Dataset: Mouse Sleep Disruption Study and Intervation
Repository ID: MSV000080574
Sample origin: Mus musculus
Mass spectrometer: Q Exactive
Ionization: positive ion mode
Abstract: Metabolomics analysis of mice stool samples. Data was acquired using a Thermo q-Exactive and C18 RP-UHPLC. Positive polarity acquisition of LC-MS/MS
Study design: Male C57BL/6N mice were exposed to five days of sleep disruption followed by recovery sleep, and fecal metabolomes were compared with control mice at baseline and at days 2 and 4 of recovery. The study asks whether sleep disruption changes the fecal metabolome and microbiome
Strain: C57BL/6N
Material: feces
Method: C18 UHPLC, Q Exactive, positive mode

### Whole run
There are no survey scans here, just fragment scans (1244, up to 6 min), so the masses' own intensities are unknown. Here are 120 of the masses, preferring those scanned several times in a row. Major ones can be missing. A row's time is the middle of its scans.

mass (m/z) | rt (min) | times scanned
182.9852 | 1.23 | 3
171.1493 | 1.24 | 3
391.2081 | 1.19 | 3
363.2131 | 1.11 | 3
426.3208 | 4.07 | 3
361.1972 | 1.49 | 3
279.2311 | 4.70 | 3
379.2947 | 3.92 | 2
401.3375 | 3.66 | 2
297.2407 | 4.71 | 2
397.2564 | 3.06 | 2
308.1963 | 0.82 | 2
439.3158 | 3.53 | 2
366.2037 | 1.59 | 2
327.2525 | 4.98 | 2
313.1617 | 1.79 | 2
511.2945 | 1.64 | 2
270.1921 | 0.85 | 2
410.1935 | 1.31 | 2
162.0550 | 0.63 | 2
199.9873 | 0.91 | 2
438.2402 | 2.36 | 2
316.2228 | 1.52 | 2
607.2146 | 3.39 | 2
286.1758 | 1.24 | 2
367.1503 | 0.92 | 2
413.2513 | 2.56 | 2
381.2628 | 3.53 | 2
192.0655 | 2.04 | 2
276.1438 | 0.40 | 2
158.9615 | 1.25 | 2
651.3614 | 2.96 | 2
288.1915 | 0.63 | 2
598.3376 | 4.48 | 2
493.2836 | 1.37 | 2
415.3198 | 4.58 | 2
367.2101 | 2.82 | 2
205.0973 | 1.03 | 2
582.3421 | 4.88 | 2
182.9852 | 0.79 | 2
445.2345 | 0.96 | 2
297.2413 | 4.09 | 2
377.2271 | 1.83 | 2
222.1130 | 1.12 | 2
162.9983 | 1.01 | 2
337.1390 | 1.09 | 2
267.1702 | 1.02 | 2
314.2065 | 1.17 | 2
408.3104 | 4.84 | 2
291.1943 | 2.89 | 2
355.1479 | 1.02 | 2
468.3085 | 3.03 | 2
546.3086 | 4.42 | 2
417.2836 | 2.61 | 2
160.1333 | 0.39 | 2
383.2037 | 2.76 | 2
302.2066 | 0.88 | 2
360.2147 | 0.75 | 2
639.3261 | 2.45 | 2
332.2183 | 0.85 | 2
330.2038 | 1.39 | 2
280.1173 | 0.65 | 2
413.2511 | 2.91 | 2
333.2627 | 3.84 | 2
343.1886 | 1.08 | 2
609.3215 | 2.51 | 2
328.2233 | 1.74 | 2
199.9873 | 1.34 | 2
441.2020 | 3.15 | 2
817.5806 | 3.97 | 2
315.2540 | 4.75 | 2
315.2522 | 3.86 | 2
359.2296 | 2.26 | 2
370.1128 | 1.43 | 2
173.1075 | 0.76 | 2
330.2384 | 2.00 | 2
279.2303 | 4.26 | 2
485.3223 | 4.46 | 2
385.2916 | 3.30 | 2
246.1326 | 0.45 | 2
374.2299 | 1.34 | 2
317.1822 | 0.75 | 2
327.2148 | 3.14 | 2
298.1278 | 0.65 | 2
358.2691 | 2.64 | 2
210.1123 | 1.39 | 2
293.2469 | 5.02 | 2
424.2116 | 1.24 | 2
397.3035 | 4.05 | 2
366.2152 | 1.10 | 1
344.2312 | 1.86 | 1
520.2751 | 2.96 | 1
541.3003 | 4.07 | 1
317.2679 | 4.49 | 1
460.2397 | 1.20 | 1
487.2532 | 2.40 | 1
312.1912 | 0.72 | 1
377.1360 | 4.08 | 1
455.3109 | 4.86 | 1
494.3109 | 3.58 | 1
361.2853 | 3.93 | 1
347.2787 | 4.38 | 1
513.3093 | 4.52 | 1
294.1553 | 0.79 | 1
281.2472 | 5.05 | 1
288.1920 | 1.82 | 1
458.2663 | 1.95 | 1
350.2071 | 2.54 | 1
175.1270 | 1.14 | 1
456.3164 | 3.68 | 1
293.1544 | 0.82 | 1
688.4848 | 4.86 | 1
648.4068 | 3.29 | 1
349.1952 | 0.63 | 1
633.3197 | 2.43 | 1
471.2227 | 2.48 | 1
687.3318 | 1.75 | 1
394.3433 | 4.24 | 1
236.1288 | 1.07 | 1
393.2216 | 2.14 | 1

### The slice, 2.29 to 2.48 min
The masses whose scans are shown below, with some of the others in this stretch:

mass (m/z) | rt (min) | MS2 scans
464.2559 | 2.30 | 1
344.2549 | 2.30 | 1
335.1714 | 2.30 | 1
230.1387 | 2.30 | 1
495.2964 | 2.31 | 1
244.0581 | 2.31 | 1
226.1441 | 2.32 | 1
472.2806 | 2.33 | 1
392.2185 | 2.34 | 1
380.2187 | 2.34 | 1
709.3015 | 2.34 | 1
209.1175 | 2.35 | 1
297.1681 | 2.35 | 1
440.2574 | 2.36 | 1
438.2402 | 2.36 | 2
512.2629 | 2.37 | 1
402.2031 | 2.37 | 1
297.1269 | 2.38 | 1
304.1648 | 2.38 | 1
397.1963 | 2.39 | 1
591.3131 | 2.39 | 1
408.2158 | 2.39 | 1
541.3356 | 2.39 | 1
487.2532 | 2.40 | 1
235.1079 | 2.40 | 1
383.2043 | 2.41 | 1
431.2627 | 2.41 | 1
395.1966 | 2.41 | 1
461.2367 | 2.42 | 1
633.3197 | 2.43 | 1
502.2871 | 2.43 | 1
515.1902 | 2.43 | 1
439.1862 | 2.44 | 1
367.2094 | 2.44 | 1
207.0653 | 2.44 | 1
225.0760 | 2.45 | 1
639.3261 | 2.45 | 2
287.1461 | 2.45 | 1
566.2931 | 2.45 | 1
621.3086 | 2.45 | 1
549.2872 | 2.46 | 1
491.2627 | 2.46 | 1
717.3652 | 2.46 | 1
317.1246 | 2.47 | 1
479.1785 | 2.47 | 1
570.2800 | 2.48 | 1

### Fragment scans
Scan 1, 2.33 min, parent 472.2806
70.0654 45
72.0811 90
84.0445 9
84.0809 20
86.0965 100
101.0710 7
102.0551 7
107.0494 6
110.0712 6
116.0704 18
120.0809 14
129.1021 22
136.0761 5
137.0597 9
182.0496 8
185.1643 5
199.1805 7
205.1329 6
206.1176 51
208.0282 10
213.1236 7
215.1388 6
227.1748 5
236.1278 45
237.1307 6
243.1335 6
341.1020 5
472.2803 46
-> Tentative formulas, best first: C26H38N3O5+ 0.56; C23H42N3O5S+ 0.10. Top candidate: [M+H]+ of C26H37N3O5. Under C26H38N3O5+: fragments: 243.1335 C11H19N2O4+, 236.1278 C13H18NO3+, 227.1748 C12H23N2O2+, 215.1388 C10H19N2O3+, 213.1236 C10H17N2O3+, 206.1176 C12H16NO2+, 205.1329 C12H17N2O+, 199.1805 C11H23N2O+, 185.1643 C10H21N2O+, 137.0597 C8H9O2+, 136.0761 C8H10NO+, 129.1021 C6H13N2O+, 120.0809 C8H10N+, 116.0704 C5H10NO2+, 110.0712 C5H8N3+, 107.0494 C7H7O+, 102.0551 C4H8NO2+, 101.0710 C4H9N2O+, 86.0965 C5H12N+, 84.0809 C5H10N+, 84.0445 C4H6NO+, 72.0811 C4H10N+, 70.0654 C4H8N+.

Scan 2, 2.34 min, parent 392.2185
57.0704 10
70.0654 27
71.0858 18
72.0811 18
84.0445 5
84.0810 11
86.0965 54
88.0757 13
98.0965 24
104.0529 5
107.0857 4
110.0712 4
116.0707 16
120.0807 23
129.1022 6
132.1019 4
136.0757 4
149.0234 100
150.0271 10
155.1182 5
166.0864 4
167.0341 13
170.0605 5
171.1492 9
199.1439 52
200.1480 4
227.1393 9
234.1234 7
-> Best ion formula, uncertain: C20H30N3O5+. (p = 0.56).
Annotated peaks:
57.0704 C4H9+
70.0654 C4H8N+
71.0858 C5H11+
72.0811 C4H10N+
84.0445 C4H6NO+
84.0810 C5H10N+
86.0965 C5H12N+
88.0757 C4H10NO+
98.0965 C6H12N+
107.0857 C8H11+
110.0712 C5H8N3+
116.0707 C5H10NO2+
120.0807 C8H10N+
129.1022 C6H13N2O+
132.1019 C6H14NO2+
149.0234 C8H5O3+
155.1182 C8H15N2O+
166.0864 C9H12NO2+
167.0341 C8H7O4+
170.0605 C11H8NO+
171.1492 C9H19N2O+
199.1439 C10H19N2O2+
227.1393 C11H19N2O3+
234.1234 C12H16N3O2+

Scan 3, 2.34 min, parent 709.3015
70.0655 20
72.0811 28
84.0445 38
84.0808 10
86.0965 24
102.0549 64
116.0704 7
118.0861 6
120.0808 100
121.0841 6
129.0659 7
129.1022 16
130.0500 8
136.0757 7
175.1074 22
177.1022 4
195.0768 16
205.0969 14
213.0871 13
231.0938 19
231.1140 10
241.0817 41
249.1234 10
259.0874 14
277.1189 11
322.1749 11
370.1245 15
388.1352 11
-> Small ions: 130.0500 C5H8NO3+, 120.0808 C8H10N+, 118.0861 C5H12NO2+, 116.0704 C5H10NO2+, 102.0549 C4H8NO2+, 86.0965 C5H12N+, 84.0808 C5H10N+, 84.0445 C4H6NO+, 72.0811 C4H10N+, 70.0655 C4H8N+.

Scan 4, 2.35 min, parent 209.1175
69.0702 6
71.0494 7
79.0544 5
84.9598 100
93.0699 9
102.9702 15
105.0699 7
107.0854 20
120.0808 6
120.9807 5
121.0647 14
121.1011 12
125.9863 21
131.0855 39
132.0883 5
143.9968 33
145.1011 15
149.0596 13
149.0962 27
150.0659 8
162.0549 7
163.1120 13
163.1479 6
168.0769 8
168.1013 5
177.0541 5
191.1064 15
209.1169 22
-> The ion is C12H17O3+.

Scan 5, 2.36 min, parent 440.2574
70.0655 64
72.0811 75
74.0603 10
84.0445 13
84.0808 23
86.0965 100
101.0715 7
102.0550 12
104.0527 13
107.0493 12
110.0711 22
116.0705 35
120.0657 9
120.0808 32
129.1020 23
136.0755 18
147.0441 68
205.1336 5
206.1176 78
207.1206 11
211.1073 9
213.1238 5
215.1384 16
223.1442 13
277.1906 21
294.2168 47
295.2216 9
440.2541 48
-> Best ion formula, uncertain: C25H34N3O4+. A better scan would help confirm this. (p = 0.54).
Annotated peaks:
70.0655 C4H8N+
72.0811 C4H10N+
74.0603 C3H8NO+
84.0445 C4H6NO+
84.0808 C5H10N+
86.0965 C5H12N+
101.0715 C4H9N2O+
102.0550 C4H8NO2+
107.0493 C7H7O+
110.0711 C5H8N3+
116.0705 C5H10NO2+
120.0657 C4H10NO3+
120.0808 C8H10N+
129.1020 C6H13N2O+
136.0755 C8H10NO+
147.0441 C9H7O2+
205.1336 C12H17N2O+
206.1176 C12H16NO2+
211.1073 C10H15N2O3+
213.1238 C10H17N2O3+
215.1384 C10H19N2O3+
223.1442 C12H19N2O2+
277.1906 C16H25N2O2+
294.2168 C16H28N3O2+
440.2541 C25H34N3O4+ (precursor)

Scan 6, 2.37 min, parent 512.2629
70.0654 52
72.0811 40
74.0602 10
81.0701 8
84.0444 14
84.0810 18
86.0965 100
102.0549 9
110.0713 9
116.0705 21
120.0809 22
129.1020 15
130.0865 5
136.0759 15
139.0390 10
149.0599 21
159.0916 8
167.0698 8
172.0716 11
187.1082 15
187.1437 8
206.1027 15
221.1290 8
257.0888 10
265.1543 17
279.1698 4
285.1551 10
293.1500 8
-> Small ions: 120.0809 C8H10N+, 116.0705 C5H10NO2+, 102.0549 C4H8NO2+, 86.0965 C5H12N+, 84.0810 C5H10N+, 84.0444 C4H6NO+, 81.0701 C6H9+, 74.0602 C3H8NO+, 72.0811 C4H10N+, 70.0654 C4H8N+.

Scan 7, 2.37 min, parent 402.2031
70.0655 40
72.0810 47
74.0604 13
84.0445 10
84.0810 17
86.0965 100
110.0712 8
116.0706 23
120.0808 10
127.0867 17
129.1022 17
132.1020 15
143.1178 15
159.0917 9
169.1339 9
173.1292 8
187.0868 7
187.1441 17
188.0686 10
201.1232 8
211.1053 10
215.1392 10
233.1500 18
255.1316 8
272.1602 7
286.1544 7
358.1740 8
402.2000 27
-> Tentative formulas, best first: C21H28N3O5+ 0.16. Small ions: 120.0808 C8H10N+, 116.0706 C5H10NO2+, 86.0965 C5H12N+, 84.0810 C5H10N+, 84.0445 C4H6NO+, 74.0604 C3H8NO+, 72.0810 C4H10N+, 70.0655 C4H8N+.

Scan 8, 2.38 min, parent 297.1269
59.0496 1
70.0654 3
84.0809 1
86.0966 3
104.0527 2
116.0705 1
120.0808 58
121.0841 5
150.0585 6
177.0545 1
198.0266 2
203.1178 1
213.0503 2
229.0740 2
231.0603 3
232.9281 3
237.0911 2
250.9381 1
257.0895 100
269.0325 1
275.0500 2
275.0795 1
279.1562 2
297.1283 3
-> Tentatively H-Phe-Met-OH, CSCCC(NC(=O)C(N)Cc1ccccc1)C(=O)O or a related isomer (C14H20N2O3S, [M+H]+). Much of the strong signal is not assigned to this ion.

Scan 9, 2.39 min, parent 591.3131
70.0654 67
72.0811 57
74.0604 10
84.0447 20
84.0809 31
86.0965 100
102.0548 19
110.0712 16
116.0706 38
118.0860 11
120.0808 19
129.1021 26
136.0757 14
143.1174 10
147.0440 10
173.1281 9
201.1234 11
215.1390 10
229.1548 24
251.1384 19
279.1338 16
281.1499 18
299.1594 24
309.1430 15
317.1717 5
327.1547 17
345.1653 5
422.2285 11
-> Small ions: 120.0808 C8H10N+, 118.0860 C5H12NO2+, 116.0706 C5H10NO2+, 102.0548 C4H8NO2+, 86.0965 C5H12N+, 84.0809 C5H10N+, 84.0447 C4H6NO+, 74.0604 C3H8NO+, 72.0811 C4H10N+, 70.0654 C4H8N+.

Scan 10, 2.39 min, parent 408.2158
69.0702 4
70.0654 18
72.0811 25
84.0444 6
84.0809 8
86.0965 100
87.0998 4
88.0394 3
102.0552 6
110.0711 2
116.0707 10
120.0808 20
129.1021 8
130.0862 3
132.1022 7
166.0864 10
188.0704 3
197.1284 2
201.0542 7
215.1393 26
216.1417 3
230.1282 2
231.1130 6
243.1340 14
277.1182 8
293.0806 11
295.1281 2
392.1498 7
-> Tentatively Ile-Glu-Phe, CCC(C)C(N)C(=O)NC(CCC(=O)O)C(=O)NC(Cc1ccccc1)C(=O)O or a related isomer (C20H29N3O6, [M+H]+). (p = 0.52).
Annotated peaks:
69.0702 C5H9+
70.0654 C4H8N+
72.0811 C4H10N+
84.0444 C4H6NO+
84.0809 C5H10N+
86.0965 C5H12N+
102.0552 C4H8NO2+
116.0707 C5H10NO2+
120.0808 C8H10N+
129.1021 C6H13N2O+
132.1022 C6H14NO2+
166.0864 C9H12NO2+
201.0542 C12H9O3+
215.1393 C10H19N2O3+
231.1130 C13H15N2O2+
243.1340 C11H19N2O4+
277.1182 C14H17N2O4+
Structure candidates for C20H29N3O6 [M+H]+, most likely first:
0.34 Ile-Glu-Phe, CCC(C)C(N)C(=O)NC(CCC(=O)O)C(=O)NC(Cc1ccccc1)C(=O)O
0.09 Leu-Glu-Phe, CC(C)CC(N)C(=O)NC(CCC(=O)O)C(=O)NC(Cc1ccccc1)C(=O)O
0.04 Glu-Ile-Phe, CCC(C)C(NC(=O)C(N)CCC(=O)O)C(=O)NC(Cc1ccccc1)C(=O)O
0.53 not listed

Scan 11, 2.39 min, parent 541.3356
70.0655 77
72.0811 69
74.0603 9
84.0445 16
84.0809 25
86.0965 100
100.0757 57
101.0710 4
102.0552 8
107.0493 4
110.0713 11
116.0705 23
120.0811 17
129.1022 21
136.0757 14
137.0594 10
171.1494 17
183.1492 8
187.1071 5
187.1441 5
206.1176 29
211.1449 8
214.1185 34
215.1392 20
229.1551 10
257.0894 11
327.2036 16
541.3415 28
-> Ion C30H45N4O5+, likely [M+H]+ of C30H44N4O5; structure open. A better scan would help confirm this. (p = 0.80).
Annotated peaks:
70.0655 C4H8N+
72.0811 C4H10N+
74.0603 C3H8NO+
84.0445 C4H6NO+
84.0809 C5H10N+
86.0965 C5H12N+
100.0757 C5H10NO+
101.0710 C4H9N2O+
102.0552 C4H8NO2+
107.0493 C7H7O+
110.0713 C5H8N3+
116.0705 C5H10NO2+
120.0811 C8H10N+
129.1022 C6H13N2O+
136.0757 C8H10NO+
137.0594 C8H9O2+
171.1494 C9H19N2O+
183.1492 C10H19N2O+
187.1071 C8H15N2O3+
187.1441 C9H19N2O2+
206.1176 C12H16NO2+
211.1449 C11H19N2O2+
214.1185 C9H16N3O3+
215.1392 C10H19N2O3+
229.1551 C11H21N2O3+
257.0894 C9H13N4O5+
327.2036 C15H27N4O4+
541.3415 C30H45N4O5+ (precursor)

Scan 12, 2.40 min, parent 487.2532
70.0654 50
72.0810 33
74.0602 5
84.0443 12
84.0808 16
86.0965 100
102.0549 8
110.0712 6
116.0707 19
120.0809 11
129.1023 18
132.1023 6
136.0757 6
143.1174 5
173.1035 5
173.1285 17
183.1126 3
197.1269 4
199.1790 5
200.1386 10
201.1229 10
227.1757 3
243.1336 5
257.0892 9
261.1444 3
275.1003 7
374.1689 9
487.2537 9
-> Best ion formula, uncertain: C25H35N4O6+. This ion alone may not settle the call. (p = 0.77).
Annotated peaks:
70.0654 C4H8N+
72.0810 C4H10N+
74.0602 C3H8NO+
84.0443 C4H6NO+
84.0808 C5H10N+
86.0965 C5H12N+
102.0549 C4H8NO2+
110.0712 C5H8N3+
116.0707 C5H10NO2+
120.0809 C8H10N+
129.1023 C6H13N2O+
132.1023 C6H14NO2+
136.0757 C8H10NO+
143.1174 C7H15N2O+
173.1035 C6H13N4O2+
173.1285 C8H17N2O2+
197.1269 C10H17N2O2+
199.1790 C11H23N2O+
200.1386 C9H18N3O2+
201.1229 C9H17N2O3+
243.1336 C11H19N2O4+
275.1003 C9H15N4O6+
374.1689 C19H24N3O5+
487.2537 C25H35N4O6+ (precursor)

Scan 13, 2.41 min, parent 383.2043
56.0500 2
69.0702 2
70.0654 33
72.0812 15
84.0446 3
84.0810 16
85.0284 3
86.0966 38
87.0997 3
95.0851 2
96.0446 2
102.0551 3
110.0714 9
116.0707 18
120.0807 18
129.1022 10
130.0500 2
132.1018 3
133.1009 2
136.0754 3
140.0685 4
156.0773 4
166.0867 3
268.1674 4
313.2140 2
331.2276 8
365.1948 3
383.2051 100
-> Small ions: 133.1009 C10H13+, 130.0500 C5H8NO3+, 120.0807 C8H10N+, 116.0707 C5H10NO2+, 102.0551 C4H8NO2+, 95.0851 C7H11+, 86.0966 C5H12N+, 85.0284 C4H5O2+, 84.0810 C5H10N+, 84.0446 C4H6NO+, 72.0812 C4H10N+, 70.0654 C4H8N+, 69.0702 C5H9+, 56.0500 C3H6N+.

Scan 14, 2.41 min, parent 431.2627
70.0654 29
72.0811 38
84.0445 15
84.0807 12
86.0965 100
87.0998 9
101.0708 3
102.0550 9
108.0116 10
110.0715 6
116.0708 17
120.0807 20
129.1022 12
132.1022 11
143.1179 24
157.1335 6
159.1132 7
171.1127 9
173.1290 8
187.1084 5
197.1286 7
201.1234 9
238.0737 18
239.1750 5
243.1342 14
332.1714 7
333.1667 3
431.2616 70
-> Small ions: 120.0807 C8H10N+, 116.0708 C5H10NO2+, 102.0550 C4H8NO2+, 86.0965 C5H12N+, 84.0807 C5H10N+, 84.0445 C4H6NO+, 72.0811 C4H10N+, 70.0654 C4H8N+.

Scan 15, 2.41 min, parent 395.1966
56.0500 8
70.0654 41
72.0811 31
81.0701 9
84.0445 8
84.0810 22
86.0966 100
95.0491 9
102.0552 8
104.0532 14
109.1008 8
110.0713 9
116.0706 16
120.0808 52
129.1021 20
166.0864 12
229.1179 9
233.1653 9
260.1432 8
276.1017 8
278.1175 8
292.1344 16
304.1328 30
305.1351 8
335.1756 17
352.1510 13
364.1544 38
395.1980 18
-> Tentative formulas, best first: C23H27N2O4+ 0.41. Neutral losses: CH5N to 364.1544, C2H4O2 to 335.1756, C3H9NO2 to 304.1328. Small ions: 120.0808 C8H10N+, 116.0706 C5H10NO2+, 109.1008 C8H13+, 102.0552 C4H8NO2+, 86.0966 C5H12N+, 84.0810 C5H10N+, 84.0445 C4H6NO+, 81.0701 C6H9+, 72.0811 C4H10N+, 70.0654 C4H8N+, 56.0500 C3H6N+.

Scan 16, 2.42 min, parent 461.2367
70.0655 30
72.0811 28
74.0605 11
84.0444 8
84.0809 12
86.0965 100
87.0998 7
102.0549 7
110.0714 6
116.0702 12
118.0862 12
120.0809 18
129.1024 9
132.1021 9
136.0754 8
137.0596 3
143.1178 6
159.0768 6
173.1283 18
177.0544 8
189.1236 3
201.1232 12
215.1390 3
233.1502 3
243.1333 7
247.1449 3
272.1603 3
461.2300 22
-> Small ions: 120.0809 C8H10N+, 118.0862 C5H12NO2+, 116.0702 C5H10NO2+, 102.0549 C4H8NO2+, 86.0965 C5H12N+, 84.0809 C5H10N+, 84.0444 C4H6NO+, 74.0605 C3H8NO+, 72.0811 C4H10N+, 70.0655 C4H8N+.

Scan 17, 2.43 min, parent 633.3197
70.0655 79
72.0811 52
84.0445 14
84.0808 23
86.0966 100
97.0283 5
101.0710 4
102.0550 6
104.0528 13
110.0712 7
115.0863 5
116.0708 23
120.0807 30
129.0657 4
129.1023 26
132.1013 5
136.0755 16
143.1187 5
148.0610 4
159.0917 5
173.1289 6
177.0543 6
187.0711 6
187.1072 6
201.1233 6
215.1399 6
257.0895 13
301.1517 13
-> Small ions: 143.1187 C7H15N2O+, 120.0807 C8H10N+, 116.0708 C5H10NO2+, 102.0550 C4H8NO2+, 86.0966 C5H12N+, 84.0808 C5H10N+, 84.0445 C4H6NO+, 72.0811 C4H10N+, 70.0655 C4H8N+.

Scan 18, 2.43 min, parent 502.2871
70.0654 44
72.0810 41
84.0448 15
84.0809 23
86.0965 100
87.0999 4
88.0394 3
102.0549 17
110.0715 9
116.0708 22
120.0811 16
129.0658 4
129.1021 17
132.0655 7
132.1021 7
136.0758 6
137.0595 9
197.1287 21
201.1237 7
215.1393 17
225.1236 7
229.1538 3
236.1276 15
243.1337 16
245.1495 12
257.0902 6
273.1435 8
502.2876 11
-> Best ion formula, uncertain: C22H40N5O8+. (p = 0.68).
Annotated peaks:
70.0654 C4H8N+
72.0810 C4H10N+
84.0448 C4H6NO+
84.0809 C5H10N+
86.0965 C5H12N+
102.0549 C4H8NO2+
110.0715 C5H8N3+
116.0708 C5H10NO2+
120.0811 C8H10N+
129.1021 C6H13N2O+
132.0655 C5H10NO3+
132.1021 C6H14NO2+
136.0758 C8H10NO+
137.0595 C8H9O2+
197.1287 C10H17N2O2+
201.1237 C9H17N2O3+
215.1393 C10H19N2O3+
225.1236 C11H17N2O3+
236.1276 C13H18NO3+
243.1337 C11H19N2O4+
245.1495 C11H21N2O4+
273.1435 C12H21N2O5+
502.2876 C22H40N5O8+ (precursor)

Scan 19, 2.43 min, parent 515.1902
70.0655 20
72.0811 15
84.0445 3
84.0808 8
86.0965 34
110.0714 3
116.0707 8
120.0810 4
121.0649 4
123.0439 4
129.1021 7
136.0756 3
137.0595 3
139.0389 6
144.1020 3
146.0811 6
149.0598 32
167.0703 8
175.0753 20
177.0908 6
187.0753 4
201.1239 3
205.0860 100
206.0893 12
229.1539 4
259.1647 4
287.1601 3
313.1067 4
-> Small ions: 146.0811 C6H12NO3+, 116.0707 C5H10NO2+, 86.0965 C5H12N+, 84.0808 C5H10N+, 72.0811 C4H10N+, 70.0655 C4H8N+.

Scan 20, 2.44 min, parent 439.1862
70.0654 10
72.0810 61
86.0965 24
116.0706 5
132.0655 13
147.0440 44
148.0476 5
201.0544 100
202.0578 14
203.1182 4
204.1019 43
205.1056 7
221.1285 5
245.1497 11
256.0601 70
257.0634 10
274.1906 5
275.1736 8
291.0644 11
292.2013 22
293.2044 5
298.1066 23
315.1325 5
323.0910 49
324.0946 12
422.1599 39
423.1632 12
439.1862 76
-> Ion C24H27N2O6+, likely [M+H]+ of C24H26N2O6; structure open. (p = 0.84).
Annotated peaks:
70.0654 C4H8N+
72.0810 C4H10N+
86.0965 C5H12N+
116.0706 C5H10NO2+
132.0655 C5H10NO3+
147.0440 C9H7O2+
201.0544 C12H9O3+
203.1182 C12H15N2O+
204.1019 C12H14NO2+
221.1285 C12H17N2O2+
256.0601 C14H10NO4+
275.1736 C16H23N2O2+
291.0644 C18H11O4+
298.1066 C17H16NO4+
315.1325 C17H19N2O4+
323.0910 C19H15O5+
422.1599 C24H24NO6+ (NH3 lost)
439.1862 C24H27N2O6+ (precursor)

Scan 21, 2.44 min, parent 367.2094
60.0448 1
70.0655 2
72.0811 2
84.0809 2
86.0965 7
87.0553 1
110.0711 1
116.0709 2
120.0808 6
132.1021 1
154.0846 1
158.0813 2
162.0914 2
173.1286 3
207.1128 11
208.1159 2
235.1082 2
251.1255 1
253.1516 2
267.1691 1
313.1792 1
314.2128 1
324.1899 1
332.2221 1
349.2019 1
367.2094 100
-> Tentative formulas, best first: C16H27N6O4+ 0.11. Small ions: 120.0808 C8H10N+, 116.0709 C5H10NO2+, 87.0553 C3H7N2O+, 86.0965 C5H12N+, 84.0809 C5H10N+, 72.0811 C4H10N+, 70.0655 C4H8N+, 60.0448 C2H6NO+.

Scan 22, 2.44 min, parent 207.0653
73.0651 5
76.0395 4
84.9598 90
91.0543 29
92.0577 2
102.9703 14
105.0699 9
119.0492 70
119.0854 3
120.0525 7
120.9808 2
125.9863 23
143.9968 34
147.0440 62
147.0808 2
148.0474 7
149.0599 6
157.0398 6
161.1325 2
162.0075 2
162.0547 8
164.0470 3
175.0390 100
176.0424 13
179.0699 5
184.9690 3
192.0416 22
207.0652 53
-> Tentatively Sinapic acid, COc1cc(C=CC(=O)O)cc(OC)c1O (C11H12O5, [M+H-H2O]+). (p = 0.67). Likely class: Cinnamic acids and derivatives.
Annotated peaks:
91.0543 C7H7+
105.0699 C8H9+
119.0492 C8H7O+ (C3H4O3 lost)
147.0440 C9H7O2+ (C2H4O2 lost)
149.0599 C9H9O2+ (C2H2O2 lost)
175.0390 C10H7O3+ (CH4O lost)
179.0699 C10H11O3+ (CO lost)
192.0416 C10H8O4+•
207.0652 C11H11O4+ (precursor)
Structure candidates for C11H12O5 [M+H-H2O]+, most likely first:
0.67 Sinapic acid, COc1cc(C=CC(=O)O)cc(OC)c1O
0.33 not listed

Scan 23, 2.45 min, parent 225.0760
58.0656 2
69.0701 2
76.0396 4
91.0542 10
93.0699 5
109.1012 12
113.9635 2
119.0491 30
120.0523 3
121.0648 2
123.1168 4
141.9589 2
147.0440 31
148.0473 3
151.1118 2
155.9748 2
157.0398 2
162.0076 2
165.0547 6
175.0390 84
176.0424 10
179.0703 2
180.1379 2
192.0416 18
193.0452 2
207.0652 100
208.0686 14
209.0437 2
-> Comes out with scan 22, and together they fit one molecule, C11H12O5, as [M+H-H2O]+ there and [M+H]+ here. Sinapic acid, C11H12O5, [M+H]+, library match (level 2). SMILES COc1cc(C=CC(=O)O)cc(OC)c1O. (Phenylpropanoids and polyketides / Cinnamic acids and derivatives).
Annotated peaks:
91.0542 C7H7+ benzyl/tropylium
93.0699 C7H9+
119.0491 C8H7O+
147.0440 C9H7O2+ coumaroyl acylium
165.0547 C9H9O3+ (C2H4O2 lost)
175.0390 C10H7O3+
179.0703 C10H11O3+ (CH2O2 lost)
192.0416 C10H8O4+•
207.0652 C11H11O4+ (H2O lost)
209.0437 C10H9O5+ (CH4 lost)

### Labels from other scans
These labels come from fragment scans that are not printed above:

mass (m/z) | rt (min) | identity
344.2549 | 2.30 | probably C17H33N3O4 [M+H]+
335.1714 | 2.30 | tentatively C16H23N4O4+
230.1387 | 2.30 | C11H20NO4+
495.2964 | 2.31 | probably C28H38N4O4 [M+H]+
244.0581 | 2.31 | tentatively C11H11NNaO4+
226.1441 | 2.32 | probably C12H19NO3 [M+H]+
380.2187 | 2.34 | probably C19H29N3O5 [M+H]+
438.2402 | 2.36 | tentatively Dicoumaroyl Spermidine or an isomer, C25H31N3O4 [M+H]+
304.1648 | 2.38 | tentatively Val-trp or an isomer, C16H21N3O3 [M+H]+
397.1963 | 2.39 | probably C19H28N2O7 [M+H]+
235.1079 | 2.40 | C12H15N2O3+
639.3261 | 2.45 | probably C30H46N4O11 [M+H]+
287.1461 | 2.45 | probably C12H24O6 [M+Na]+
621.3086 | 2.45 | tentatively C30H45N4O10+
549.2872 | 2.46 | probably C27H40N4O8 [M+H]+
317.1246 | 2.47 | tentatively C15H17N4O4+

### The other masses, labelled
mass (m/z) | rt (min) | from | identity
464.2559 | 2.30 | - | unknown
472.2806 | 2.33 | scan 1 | unknown
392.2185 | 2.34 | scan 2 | tentatively C20H30N3O5+
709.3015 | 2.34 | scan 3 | unknown
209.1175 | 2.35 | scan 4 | probably C12H17O3+
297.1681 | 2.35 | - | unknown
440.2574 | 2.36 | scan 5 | tentatively C25H34N3O4+
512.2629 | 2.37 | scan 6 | unknown
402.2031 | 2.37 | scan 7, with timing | probably [M+Na]+ of the molecule that gives 380.2187 (C19H29N3O5)
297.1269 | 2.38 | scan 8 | tentatively H-Phe-Met-OH or an isomer, C14H20N2O3S [M+H]+ (the spectrum may be mixed)
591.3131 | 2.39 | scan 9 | unknown
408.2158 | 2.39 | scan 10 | tentatively Ile-Glu-Phe or an isomer, C20H29N3O6 [M+H]+
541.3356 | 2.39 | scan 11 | probably C30H44N4O5 [M+H]+
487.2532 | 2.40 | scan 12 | tentatively C25H35N4O6+
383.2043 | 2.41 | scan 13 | unknown
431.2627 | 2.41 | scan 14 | unknown
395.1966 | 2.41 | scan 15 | unknown
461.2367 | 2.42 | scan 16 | unknown
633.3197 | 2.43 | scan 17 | unknown
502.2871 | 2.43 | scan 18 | tentatively C22H40N5O8+
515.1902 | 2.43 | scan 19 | unknown
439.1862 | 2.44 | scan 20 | probably C24H26N2O6 [M+H]+
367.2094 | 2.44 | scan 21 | unknown
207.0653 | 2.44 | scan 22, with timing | probably [M+H-H2O]+ of the molecule that gives 225.0760 (putatively Sinapic acid)
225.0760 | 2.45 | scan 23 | putatively Sinapic acid, C11H12O5 [M+H]+
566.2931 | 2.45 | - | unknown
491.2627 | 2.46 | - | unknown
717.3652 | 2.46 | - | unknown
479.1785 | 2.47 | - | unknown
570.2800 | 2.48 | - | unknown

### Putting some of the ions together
- At 2.34 min, 2 masses probably come from one molecule, C19H29N3O5: 380.2187 [M+H]+ and 402.2031 [M+Na]+.
- At 2.45 min, 2 masses probably come from one molecule, putatively Sinapic acid (C11H12O5): 225.0760 [M+H]+ and 207.0653 [M+H-H2O]+.